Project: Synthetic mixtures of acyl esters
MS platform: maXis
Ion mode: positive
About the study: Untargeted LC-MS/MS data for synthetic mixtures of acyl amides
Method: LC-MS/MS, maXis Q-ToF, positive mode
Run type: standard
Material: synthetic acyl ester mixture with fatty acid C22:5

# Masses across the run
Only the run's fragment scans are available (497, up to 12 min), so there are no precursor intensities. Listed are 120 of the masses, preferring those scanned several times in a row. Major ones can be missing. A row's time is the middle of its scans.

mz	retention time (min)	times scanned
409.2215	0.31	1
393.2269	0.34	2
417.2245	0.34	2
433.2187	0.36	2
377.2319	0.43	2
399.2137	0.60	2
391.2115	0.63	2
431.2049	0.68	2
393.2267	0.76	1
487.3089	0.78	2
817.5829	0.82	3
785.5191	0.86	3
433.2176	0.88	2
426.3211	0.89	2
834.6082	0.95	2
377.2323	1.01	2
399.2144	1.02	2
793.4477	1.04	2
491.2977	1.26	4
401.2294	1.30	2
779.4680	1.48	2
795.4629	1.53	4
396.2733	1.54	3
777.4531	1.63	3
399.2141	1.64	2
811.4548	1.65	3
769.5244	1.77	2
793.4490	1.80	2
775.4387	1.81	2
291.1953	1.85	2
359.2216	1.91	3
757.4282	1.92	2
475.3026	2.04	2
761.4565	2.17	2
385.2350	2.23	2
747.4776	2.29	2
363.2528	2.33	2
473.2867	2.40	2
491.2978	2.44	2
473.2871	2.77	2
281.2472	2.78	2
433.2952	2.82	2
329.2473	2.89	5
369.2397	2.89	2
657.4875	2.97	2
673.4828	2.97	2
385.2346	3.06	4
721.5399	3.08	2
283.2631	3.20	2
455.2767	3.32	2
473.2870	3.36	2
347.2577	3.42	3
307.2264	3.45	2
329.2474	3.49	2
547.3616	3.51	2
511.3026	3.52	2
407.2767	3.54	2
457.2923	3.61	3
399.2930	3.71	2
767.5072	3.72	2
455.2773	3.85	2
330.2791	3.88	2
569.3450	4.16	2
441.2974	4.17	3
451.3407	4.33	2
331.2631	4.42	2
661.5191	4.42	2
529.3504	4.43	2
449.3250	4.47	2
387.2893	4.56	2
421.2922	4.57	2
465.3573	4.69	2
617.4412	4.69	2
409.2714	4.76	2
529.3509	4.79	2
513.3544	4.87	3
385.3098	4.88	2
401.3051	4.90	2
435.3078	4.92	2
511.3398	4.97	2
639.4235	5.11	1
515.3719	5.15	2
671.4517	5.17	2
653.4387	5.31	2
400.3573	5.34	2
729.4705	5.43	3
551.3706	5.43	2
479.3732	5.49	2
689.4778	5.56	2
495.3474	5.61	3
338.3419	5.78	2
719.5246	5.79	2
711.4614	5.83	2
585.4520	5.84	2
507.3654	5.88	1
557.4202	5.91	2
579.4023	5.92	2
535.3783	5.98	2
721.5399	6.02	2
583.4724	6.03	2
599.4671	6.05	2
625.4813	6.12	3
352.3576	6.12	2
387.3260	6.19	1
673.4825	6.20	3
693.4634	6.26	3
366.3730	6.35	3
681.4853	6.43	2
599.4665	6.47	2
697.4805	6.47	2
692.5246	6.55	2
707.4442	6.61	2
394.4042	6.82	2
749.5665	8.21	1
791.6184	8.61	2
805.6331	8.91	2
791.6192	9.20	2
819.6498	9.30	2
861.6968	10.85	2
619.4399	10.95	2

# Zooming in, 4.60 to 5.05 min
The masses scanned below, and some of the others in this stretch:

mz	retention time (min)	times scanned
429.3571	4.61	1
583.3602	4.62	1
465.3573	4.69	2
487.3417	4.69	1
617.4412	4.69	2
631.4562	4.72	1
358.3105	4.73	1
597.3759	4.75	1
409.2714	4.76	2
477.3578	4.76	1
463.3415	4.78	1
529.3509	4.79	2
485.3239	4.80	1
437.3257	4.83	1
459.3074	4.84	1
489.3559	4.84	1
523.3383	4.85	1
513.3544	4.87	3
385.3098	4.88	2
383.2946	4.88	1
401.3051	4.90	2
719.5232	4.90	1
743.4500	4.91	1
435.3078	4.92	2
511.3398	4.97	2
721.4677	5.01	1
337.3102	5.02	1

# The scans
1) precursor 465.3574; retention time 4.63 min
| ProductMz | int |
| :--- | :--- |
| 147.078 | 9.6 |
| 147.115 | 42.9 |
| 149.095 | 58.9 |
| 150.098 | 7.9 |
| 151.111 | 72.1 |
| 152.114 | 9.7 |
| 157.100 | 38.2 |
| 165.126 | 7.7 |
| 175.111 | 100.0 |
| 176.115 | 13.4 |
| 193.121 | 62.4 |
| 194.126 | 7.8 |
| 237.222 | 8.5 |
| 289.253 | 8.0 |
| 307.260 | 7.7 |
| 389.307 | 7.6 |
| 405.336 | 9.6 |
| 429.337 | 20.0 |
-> Ion C28H49O5+, likely [M+H]+ of C28H48O5; structure open.
Peaks:
- m/z 429.337 C28H45O3+ (loss of 2 H2O)
- m/z 405.336 C26H45O3+ (loss of C2H4O2)
- m/z 289.253 C20H33O+
- m/z 193.121 C12H17O2+
- m/z 175.111 C12H15O+
- m/z 165.126 C11H17O+
- m/z 151.111 C10H15O+
- m/z 149.095 C10H13O+

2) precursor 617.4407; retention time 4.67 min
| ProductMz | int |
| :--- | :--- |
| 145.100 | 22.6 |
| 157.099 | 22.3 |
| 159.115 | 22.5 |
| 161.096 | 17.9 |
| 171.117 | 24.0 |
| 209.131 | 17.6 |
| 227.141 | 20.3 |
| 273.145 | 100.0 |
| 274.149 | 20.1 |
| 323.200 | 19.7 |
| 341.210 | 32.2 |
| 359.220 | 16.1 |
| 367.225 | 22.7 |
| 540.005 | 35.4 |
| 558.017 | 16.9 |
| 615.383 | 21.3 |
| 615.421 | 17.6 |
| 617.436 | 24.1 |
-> Best ion formula, uncertain: C37H61O7+.

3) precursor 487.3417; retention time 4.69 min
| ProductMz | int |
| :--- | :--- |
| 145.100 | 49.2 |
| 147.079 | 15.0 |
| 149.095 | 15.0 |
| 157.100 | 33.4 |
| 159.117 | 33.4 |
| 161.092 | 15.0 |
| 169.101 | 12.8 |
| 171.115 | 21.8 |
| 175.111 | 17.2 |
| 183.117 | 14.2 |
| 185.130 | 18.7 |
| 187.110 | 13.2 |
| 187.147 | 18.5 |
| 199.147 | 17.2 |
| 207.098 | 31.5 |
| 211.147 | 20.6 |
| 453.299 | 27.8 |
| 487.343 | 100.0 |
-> Ion formula C30H47O5+; adduct and structure open.
Peaks:
- m/z 487.343 C30H47O5+ precursor
- m/z 453.299 C29H41O4+
- m/z 211.147 C16H19+
- m/z 199.147 C15H19+
- m/z 187.147 C14H19+
- m/z 187.110 C13H15O+
- m/z 183.117 C14H15+
- m/z 175.111 C12H15O+
- m/z 149.095 C10H13O+
- m/z 147.079 C10H11O+

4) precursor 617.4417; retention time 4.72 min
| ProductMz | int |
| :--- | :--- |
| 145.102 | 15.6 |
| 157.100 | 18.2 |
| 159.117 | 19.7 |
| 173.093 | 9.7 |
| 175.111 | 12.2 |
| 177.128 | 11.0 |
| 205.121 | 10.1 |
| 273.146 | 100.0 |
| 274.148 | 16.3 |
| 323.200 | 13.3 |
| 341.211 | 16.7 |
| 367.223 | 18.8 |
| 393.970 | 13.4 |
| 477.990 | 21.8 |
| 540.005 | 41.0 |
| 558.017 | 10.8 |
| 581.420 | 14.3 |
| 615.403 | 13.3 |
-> Ion formula C37H61O7+; adduct and structure open. Much of the strong signal is not assigned to this ion.

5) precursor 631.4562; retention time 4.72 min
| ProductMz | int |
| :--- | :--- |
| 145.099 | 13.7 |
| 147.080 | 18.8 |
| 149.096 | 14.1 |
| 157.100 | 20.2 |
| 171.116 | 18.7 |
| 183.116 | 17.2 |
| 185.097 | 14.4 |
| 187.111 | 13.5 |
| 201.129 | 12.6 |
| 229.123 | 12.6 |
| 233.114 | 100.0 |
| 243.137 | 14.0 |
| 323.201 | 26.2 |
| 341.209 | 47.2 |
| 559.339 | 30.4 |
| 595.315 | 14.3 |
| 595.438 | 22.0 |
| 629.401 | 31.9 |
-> Best ion formula, uncertain: C38H63O7+.

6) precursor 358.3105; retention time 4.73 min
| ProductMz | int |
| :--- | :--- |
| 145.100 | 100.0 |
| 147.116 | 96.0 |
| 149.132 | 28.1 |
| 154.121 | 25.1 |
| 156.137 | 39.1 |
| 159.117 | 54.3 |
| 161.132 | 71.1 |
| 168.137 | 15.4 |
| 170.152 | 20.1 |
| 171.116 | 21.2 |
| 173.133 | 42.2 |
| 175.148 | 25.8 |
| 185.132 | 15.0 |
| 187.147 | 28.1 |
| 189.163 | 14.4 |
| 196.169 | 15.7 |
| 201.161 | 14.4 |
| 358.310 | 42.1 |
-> Best ion formula, uncertain: C24H40NO+.
Ranked candidates for C24H39NO [M+H]+:
- C=CCC(C)(N)C1CCC2C3CC=C4CC(O)CCC4(C)C3CCC21C: 0.10
- CC12CCC3C(CCC4CC(C=CCCCN)CCC43C)C1CCC2=O: 0.04
- not listed: 0.86
Peaks:
- m/z 358.310 C24H40NO+ precursor
- m/z 196.169 C12H22NO+
- m/z 189.163 C14H21+
- m/z 187.147 C14H19+
- m/z 175.148 C13H19+
- m/z 168.137 C10H18NO+
- m/z 156.137 C9H18NO+
- m/z 154.121 C9H16NO+
- m/z 149.132 C11H17+

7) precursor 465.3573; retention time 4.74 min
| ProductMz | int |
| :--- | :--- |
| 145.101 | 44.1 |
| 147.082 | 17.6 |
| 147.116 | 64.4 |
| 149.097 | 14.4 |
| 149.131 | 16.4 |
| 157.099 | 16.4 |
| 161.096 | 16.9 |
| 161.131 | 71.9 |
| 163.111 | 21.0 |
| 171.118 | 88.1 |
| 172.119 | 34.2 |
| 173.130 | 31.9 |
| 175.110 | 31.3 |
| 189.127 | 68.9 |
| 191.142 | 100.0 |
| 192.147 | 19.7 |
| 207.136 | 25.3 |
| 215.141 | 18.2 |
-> Best ion formula, uncertain: C28H49O5+.
Peaks:
- m/z 191.142 C13H19O+
- m/z 189.127 C13H17O+
- m/z 175.110 C12H15O+
- m/z 163.111 C11H15O+
- m/z 161.096 C11H13O+
- m/z 149.131 C11H17+

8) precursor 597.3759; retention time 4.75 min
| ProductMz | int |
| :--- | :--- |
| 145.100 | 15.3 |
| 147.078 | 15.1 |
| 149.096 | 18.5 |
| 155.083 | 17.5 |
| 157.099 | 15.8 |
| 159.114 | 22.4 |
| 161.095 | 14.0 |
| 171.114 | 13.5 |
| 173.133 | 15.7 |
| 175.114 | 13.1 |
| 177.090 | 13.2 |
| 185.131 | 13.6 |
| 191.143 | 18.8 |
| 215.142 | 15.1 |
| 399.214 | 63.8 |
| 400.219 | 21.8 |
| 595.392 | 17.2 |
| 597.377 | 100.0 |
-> By mass alone: 149.096 C10H13O+. Formula: undetermined. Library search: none.

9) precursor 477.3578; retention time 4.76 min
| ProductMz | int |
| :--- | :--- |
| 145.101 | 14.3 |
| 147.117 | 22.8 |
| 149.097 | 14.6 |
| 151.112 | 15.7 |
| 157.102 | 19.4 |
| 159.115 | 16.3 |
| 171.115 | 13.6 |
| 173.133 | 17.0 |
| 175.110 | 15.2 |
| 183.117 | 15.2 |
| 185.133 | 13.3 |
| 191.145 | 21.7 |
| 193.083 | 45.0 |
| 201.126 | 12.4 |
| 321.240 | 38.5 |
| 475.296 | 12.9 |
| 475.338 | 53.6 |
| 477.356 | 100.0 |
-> Best ion formula, uncertain: C29H49O5+.

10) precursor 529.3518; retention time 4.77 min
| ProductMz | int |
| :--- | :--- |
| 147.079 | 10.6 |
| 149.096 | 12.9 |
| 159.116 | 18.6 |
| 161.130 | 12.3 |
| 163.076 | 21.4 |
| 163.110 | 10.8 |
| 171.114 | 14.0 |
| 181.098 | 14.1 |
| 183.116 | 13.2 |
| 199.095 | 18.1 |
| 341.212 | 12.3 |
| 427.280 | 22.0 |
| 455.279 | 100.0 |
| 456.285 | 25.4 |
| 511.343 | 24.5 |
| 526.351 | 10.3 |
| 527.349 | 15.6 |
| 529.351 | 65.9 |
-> Best ion formula, uncertain: C32H49O6+.

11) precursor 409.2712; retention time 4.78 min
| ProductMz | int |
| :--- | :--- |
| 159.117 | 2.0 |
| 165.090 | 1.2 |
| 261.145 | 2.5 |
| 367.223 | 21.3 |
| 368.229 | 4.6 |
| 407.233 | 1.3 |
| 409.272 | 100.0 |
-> Mass differences fit C3H6 to 367.223. Formula: undetermined. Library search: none.

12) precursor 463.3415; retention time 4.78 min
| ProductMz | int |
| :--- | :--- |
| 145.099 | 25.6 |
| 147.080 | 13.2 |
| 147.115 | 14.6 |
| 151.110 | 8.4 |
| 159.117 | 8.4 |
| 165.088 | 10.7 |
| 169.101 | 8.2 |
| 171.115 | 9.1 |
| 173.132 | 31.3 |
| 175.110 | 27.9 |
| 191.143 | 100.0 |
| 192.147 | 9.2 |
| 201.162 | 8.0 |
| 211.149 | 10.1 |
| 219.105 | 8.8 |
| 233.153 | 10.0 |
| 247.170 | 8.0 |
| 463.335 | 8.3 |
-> Ion formula C28H47O5+; adduct and structure open.
Peaks:
- m/z 463.335 C28H47O5+ precursor
- m/z 233.153 C15H21O2+
- m/z 201.162 C15H21+
- m/z 191.143 C13H19O+
- m/z 175.110 C12H15O+
- m/z 147.080 C10H11O+

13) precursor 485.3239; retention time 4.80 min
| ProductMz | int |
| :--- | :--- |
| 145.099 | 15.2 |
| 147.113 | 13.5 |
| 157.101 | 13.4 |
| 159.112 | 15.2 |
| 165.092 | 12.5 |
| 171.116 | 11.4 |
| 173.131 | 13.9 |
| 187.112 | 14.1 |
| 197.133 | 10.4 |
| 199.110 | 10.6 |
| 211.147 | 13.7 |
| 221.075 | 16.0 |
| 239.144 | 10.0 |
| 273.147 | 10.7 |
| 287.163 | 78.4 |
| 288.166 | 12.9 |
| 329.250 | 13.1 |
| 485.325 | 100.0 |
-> Ion formula C28H46NaO5+; adduct and structure open. Another ion of the same compound would help confirm this.
Peaks:
- m/z 485.325 C28H46NaO5+ precursor
- m/z 287.163 C18H23O3+
- m/z 273.147 C17H21O3+
- m/z 211.147 C16H19+
- m/z 199.110 C14H15O+

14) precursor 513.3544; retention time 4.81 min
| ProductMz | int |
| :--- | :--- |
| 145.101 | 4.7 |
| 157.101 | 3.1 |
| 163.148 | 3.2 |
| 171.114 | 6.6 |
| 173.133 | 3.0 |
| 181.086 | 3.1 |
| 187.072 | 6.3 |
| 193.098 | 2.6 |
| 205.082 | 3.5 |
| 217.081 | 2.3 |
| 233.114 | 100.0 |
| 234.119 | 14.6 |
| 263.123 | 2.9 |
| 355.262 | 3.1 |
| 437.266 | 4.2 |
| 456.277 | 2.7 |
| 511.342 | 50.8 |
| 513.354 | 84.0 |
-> Best ion formula, uncertain: C30H50NaO5+.
Peaks:
- m/z 513.354 C30H50NaO5+ precursor
- m/z 233.114 C12H18NaO3+
- m/z 187.072 C10H12NaO2+

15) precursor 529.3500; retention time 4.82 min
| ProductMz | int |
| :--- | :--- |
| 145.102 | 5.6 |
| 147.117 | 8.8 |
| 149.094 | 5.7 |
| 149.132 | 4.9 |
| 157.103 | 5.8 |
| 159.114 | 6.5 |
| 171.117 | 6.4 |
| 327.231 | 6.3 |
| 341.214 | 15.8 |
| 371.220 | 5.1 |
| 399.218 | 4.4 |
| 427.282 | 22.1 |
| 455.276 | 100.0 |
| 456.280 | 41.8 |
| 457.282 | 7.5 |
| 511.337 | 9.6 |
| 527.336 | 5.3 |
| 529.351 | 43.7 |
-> Best ion formula, uncertain: C30H50NaO6+.
Peaks:
- m/z 529.351 C30H50NaO6+ precursor
- m/z 511.337 C30H48NaO5+ (loss of H2O)
- m/z 455.276 C26H40NaO5+ (loss of C4H10O)
- m/z 327.231 C22H31O2+
- m/z 149.132 C11H17+

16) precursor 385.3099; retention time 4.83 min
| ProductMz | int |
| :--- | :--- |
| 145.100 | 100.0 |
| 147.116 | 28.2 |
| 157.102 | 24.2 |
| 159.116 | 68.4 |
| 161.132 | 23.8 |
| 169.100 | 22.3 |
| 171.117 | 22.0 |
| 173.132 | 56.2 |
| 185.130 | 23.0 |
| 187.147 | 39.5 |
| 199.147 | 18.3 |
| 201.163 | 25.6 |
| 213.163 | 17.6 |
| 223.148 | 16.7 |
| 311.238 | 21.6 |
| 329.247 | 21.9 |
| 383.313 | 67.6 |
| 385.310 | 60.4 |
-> Probably FA 22:6 ester of butanol, C26H40O2, as [M+H]+.
Peaks:
- m/z 385.310 C26H41O2+ precursor
- m/z 329.247 C22H33O2+ (loss of C4H8)
- m/z 213.163 C16H21+
- m/z 201.163 C15H21+
- m/z 199.147 C15H19+
- m/z 187.147 C14H19+

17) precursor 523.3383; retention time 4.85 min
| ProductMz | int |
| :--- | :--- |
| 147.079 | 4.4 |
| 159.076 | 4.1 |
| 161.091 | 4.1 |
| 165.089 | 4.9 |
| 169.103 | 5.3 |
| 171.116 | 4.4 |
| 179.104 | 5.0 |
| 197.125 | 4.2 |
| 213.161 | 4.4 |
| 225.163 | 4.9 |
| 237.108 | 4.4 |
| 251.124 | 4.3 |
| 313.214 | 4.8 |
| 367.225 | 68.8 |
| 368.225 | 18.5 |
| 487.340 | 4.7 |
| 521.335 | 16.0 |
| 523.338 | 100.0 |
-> By mass alone: 161.091 C6H13N2O3+. Formula: undetermined. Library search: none.

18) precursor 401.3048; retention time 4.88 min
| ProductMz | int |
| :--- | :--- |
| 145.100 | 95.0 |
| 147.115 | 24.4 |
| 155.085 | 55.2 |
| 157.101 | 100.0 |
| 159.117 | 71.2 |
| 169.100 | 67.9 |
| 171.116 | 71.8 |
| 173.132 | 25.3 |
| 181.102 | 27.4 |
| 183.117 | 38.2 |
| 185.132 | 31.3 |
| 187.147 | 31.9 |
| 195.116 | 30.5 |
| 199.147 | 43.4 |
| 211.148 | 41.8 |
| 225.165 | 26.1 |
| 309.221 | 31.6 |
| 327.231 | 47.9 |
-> Ion formula C26H41O3+; adduct and structure open.
Peaks:
- m/z 327.231 C22H31O2+ (loss of C4H10O)
- m/z 211.148 C16H19+
- m/z 199.147 C15H19+
- m/z 195.116 C15H15+
- m/z 187.147 C14H19+
- m/z 183.117 C14H15+
- m/z 155.085 C12H11+

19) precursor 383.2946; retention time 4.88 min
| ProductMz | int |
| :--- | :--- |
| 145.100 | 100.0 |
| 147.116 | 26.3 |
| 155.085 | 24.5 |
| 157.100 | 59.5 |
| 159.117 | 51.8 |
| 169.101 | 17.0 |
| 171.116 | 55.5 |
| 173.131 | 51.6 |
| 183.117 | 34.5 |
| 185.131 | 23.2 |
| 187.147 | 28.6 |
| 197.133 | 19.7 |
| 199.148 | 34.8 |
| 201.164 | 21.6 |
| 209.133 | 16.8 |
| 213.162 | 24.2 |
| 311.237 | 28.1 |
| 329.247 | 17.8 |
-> Ion formula C26H39O2+; adduct and structure open. Another ion of the same compound would help confirm this.
Peaks:
- m/z 329.247 C22H33O2+ (loss of C4H6)
- m/z 311.237 C22H31O+ (loss of C4H8O)
- m/z 213.162 C16H21+
- m/z 199.148 C15H19+
- m/z 197.133 C15H17+
- m/z 187.147 C14H19+
- m/z 183.117 C14H15+
- m/z 155.085 C12H11+

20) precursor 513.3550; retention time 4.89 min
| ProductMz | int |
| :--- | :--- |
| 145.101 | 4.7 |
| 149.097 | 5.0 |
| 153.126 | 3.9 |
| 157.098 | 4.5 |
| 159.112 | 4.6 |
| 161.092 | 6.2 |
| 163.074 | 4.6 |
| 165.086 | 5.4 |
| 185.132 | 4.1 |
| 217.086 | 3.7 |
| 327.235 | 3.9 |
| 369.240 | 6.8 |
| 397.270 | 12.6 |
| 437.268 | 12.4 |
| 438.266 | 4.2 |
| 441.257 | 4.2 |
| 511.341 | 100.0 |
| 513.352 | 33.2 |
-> Best ion formula, uncertain: C30H50NaO5+.

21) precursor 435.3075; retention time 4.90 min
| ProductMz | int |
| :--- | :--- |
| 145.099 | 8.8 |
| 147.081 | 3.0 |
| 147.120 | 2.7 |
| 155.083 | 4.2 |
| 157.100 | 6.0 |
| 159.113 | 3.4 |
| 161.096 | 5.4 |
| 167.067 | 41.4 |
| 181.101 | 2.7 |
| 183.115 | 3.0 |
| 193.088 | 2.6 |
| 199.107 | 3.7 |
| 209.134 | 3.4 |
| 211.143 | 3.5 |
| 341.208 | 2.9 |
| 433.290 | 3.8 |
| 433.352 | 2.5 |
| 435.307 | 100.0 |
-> Formula: undetermined. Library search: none.

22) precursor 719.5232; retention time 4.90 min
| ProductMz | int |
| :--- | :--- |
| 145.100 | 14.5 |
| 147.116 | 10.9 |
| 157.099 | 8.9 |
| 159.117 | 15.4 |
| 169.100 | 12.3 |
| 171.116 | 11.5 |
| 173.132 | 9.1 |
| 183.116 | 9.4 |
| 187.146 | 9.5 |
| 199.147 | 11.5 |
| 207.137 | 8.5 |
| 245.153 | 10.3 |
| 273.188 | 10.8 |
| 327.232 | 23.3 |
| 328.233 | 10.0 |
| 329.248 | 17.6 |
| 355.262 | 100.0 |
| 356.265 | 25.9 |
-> C46H70O6, [M+H]+: *OC1CCC2(C)C(C1)CC(O)C1C2CC(O)C2(C)C(C(C)CCC(=O)O)CCC12 with * = one 22:6 acyl chain or an isomer (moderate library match). The chain is known only by its carbons and double bonds.
Peaks:
- m/z 355.262 C24H35O2+
- m/z 245.153 C16H21O2+
- m/z 207.137 C13H19O2+
- m/z 199.147 C15H19+

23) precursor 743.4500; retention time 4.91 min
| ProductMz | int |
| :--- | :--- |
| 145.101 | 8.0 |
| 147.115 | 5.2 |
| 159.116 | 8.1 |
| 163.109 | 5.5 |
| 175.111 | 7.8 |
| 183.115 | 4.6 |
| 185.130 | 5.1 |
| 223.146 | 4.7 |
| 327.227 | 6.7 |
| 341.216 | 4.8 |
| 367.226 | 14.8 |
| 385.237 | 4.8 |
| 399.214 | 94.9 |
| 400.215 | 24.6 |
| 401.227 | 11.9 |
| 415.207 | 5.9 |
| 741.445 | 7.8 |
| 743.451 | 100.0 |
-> Candidate ion formulas, none certain: C44H64NaO8+ 0.10. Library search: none.

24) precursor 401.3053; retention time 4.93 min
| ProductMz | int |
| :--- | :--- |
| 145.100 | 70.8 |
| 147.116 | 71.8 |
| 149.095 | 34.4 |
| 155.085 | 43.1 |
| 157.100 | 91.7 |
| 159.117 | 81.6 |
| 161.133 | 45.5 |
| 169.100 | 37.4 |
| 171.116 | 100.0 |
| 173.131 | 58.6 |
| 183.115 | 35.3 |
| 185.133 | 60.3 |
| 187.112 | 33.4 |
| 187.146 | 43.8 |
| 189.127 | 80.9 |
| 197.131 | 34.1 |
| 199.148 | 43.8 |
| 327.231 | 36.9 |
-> Ion formula C26H41O3+; adduct and structure open.
Peaks:
- m/z 327.231 C22H31O2+ (loss of C4H10O)
- m/z 199.148 C15H19+
- m/z 197.131 C15H17+
- m/z 189.127 C13H17O+
- m/z 187.112 C13H15O+
- m/z 155.085 C12H11+
- m/z 149.095 C10H13O+

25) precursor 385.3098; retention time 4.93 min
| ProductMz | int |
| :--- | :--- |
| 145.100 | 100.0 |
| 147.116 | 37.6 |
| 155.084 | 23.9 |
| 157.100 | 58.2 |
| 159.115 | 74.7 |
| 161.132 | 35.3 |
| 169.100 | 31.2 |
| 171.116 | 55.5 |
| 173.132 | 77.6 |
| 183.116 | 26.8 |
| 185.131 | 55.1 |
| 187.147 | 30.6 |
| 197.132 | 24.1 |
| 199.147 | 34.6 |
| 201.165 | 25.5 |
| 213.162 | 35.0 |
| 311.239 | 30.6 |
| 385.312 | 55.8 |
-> Formula: undetermined. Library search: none.

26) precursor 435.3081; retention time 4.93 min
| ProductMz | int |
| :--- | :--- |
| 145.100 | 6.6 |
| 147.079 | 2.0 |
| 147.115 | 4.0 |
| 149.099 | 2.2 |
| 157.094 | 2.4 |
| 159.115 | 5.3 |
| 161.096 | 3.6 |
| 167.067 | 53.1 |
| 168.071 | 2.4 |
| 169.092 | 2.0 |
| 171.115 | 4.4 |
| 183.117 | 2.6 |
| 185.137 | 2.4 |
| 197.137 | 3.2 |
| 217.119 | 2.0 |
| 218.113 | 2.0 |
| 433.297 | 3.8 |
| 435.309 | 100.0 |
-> Candidate ion formulas, none certain: C24H44NaO5+ 0.31. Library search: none.

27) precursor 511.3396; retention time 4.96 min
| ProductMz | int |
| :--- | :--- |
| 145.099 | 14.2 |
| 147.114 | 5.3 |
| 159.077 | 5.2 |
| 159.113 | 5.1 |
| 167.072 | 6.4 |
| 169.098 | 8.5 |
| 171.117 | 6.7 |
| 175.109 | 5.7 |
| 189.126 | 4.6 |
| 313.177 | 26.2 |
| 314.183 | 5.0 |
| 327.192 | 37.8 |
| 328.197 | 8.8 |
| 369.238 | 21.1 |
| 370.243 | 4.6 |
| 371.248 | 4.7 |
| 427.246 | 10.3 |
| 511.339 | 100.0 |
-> Best ion formula, uncertain: C30H48NaO5+.
Peaks:
- m/z 511.339 C30H48NaO5+ precursor
- m/z 369.238 C22H34NaO3+
- m/z 327.192 C19H28NaO3+
- m/z 314.183 C18H27NaO3+•
- m/z 313.177 C18H26NaO3+
- m/z 189.126 C13H17O+
- m/z 175.109 C10H16NaO+
- m/z 159.077 C9H12NaO+

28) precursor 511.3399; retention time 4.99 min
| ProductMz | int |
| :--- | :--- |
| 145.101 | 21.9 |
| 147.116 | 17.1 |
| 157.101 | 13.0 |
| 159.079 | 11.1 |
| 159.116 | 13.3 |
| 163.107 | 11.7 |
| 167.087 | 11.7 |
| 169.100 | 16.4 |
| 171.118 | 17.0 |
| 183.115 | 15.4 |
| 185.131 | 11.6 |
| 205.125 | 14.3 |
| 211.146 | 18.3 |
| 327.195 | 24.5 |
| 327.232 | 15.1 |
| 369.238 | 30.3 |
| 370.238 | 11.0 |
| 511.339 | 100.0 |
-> Best ion formula, uncertain: C30H48NaO5+.
Peaks:
- m/z 369.238 C22H34NaO3+
- m/z 327.232 C22H31O2+
- m/z 327.195 C21H27O3+
- m/z 183.115 C14H15+
- m/z 159.079 C11H11O+

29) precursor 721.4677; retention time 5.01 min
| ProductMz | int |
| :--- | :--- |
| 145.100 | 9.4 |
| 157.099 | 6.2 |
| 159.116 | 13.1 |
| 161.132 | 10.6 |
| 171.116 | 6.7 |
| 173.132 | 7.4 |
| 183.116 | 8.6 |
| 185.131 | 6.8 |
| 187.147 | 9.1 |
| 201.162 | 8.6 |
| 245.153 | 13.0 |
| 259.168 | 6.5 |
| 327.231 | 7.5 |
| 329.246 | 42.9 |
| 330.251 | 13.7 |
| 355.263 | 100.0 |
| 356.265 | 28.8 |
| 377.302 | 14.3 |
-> Best ion formula, uncertain: C44H65O8+.
Peaks:
- m/z 377.302 C24H41O3+
- m/z 355.263 C24H35O2+
- m/z 329.246 C22H33O2+
- m/z 327.231 C22H31O2+
- m/z 259.168 C17H23O2+
- m/z 245.153 C16H21O2+
- m/z 201.162 C15H21+
- m/z 187.147 C14H19+
- m/z 183.116 C14H15+

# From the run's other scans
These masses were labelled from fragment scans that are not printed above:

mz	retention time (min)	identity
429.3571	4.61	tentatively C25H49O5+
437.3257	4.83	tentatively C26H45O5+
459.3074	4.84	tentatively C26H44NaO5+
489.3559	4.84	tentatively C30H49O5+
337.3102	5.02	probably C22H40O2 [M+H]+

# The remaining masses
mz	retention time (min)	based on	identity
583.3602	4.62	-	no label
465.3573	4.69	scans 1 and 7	probably C28H48O5 [M+H]+
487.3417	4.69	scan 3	C30H47O5+
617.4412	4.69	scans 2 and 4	tentatively C37H61O7+
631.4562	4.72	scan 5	tentatively C38H63O7+
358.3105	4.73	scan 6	tentatively C24H40NO+
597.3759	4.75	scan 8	no label
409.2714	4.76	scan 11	no label
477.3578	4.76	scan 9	tentatively C29H49O5+
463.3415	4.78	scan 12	C28H47O5+
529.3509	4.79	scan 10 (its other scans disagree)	tentatively C32H49O6+
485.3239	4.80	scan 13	probably C28H46NaO5+
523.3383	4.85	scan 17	no label
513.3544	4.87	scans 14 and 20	tentatively C30H50NaO5+
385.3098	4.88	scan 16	likely FA 22:6 ester of butanol, C26H40O2 [M+H]+
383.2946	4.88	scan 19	probably C26H39O2+
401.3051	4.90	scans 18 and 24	C26H41O3+
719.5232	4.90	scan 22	probably C46H70O6 [M+H]+
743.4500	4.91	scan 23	no label
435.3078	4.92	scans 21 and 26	no label
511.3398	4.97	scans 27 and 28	tentatively C30H48NaO5+
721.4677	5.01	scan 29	tentatively C44H65O8+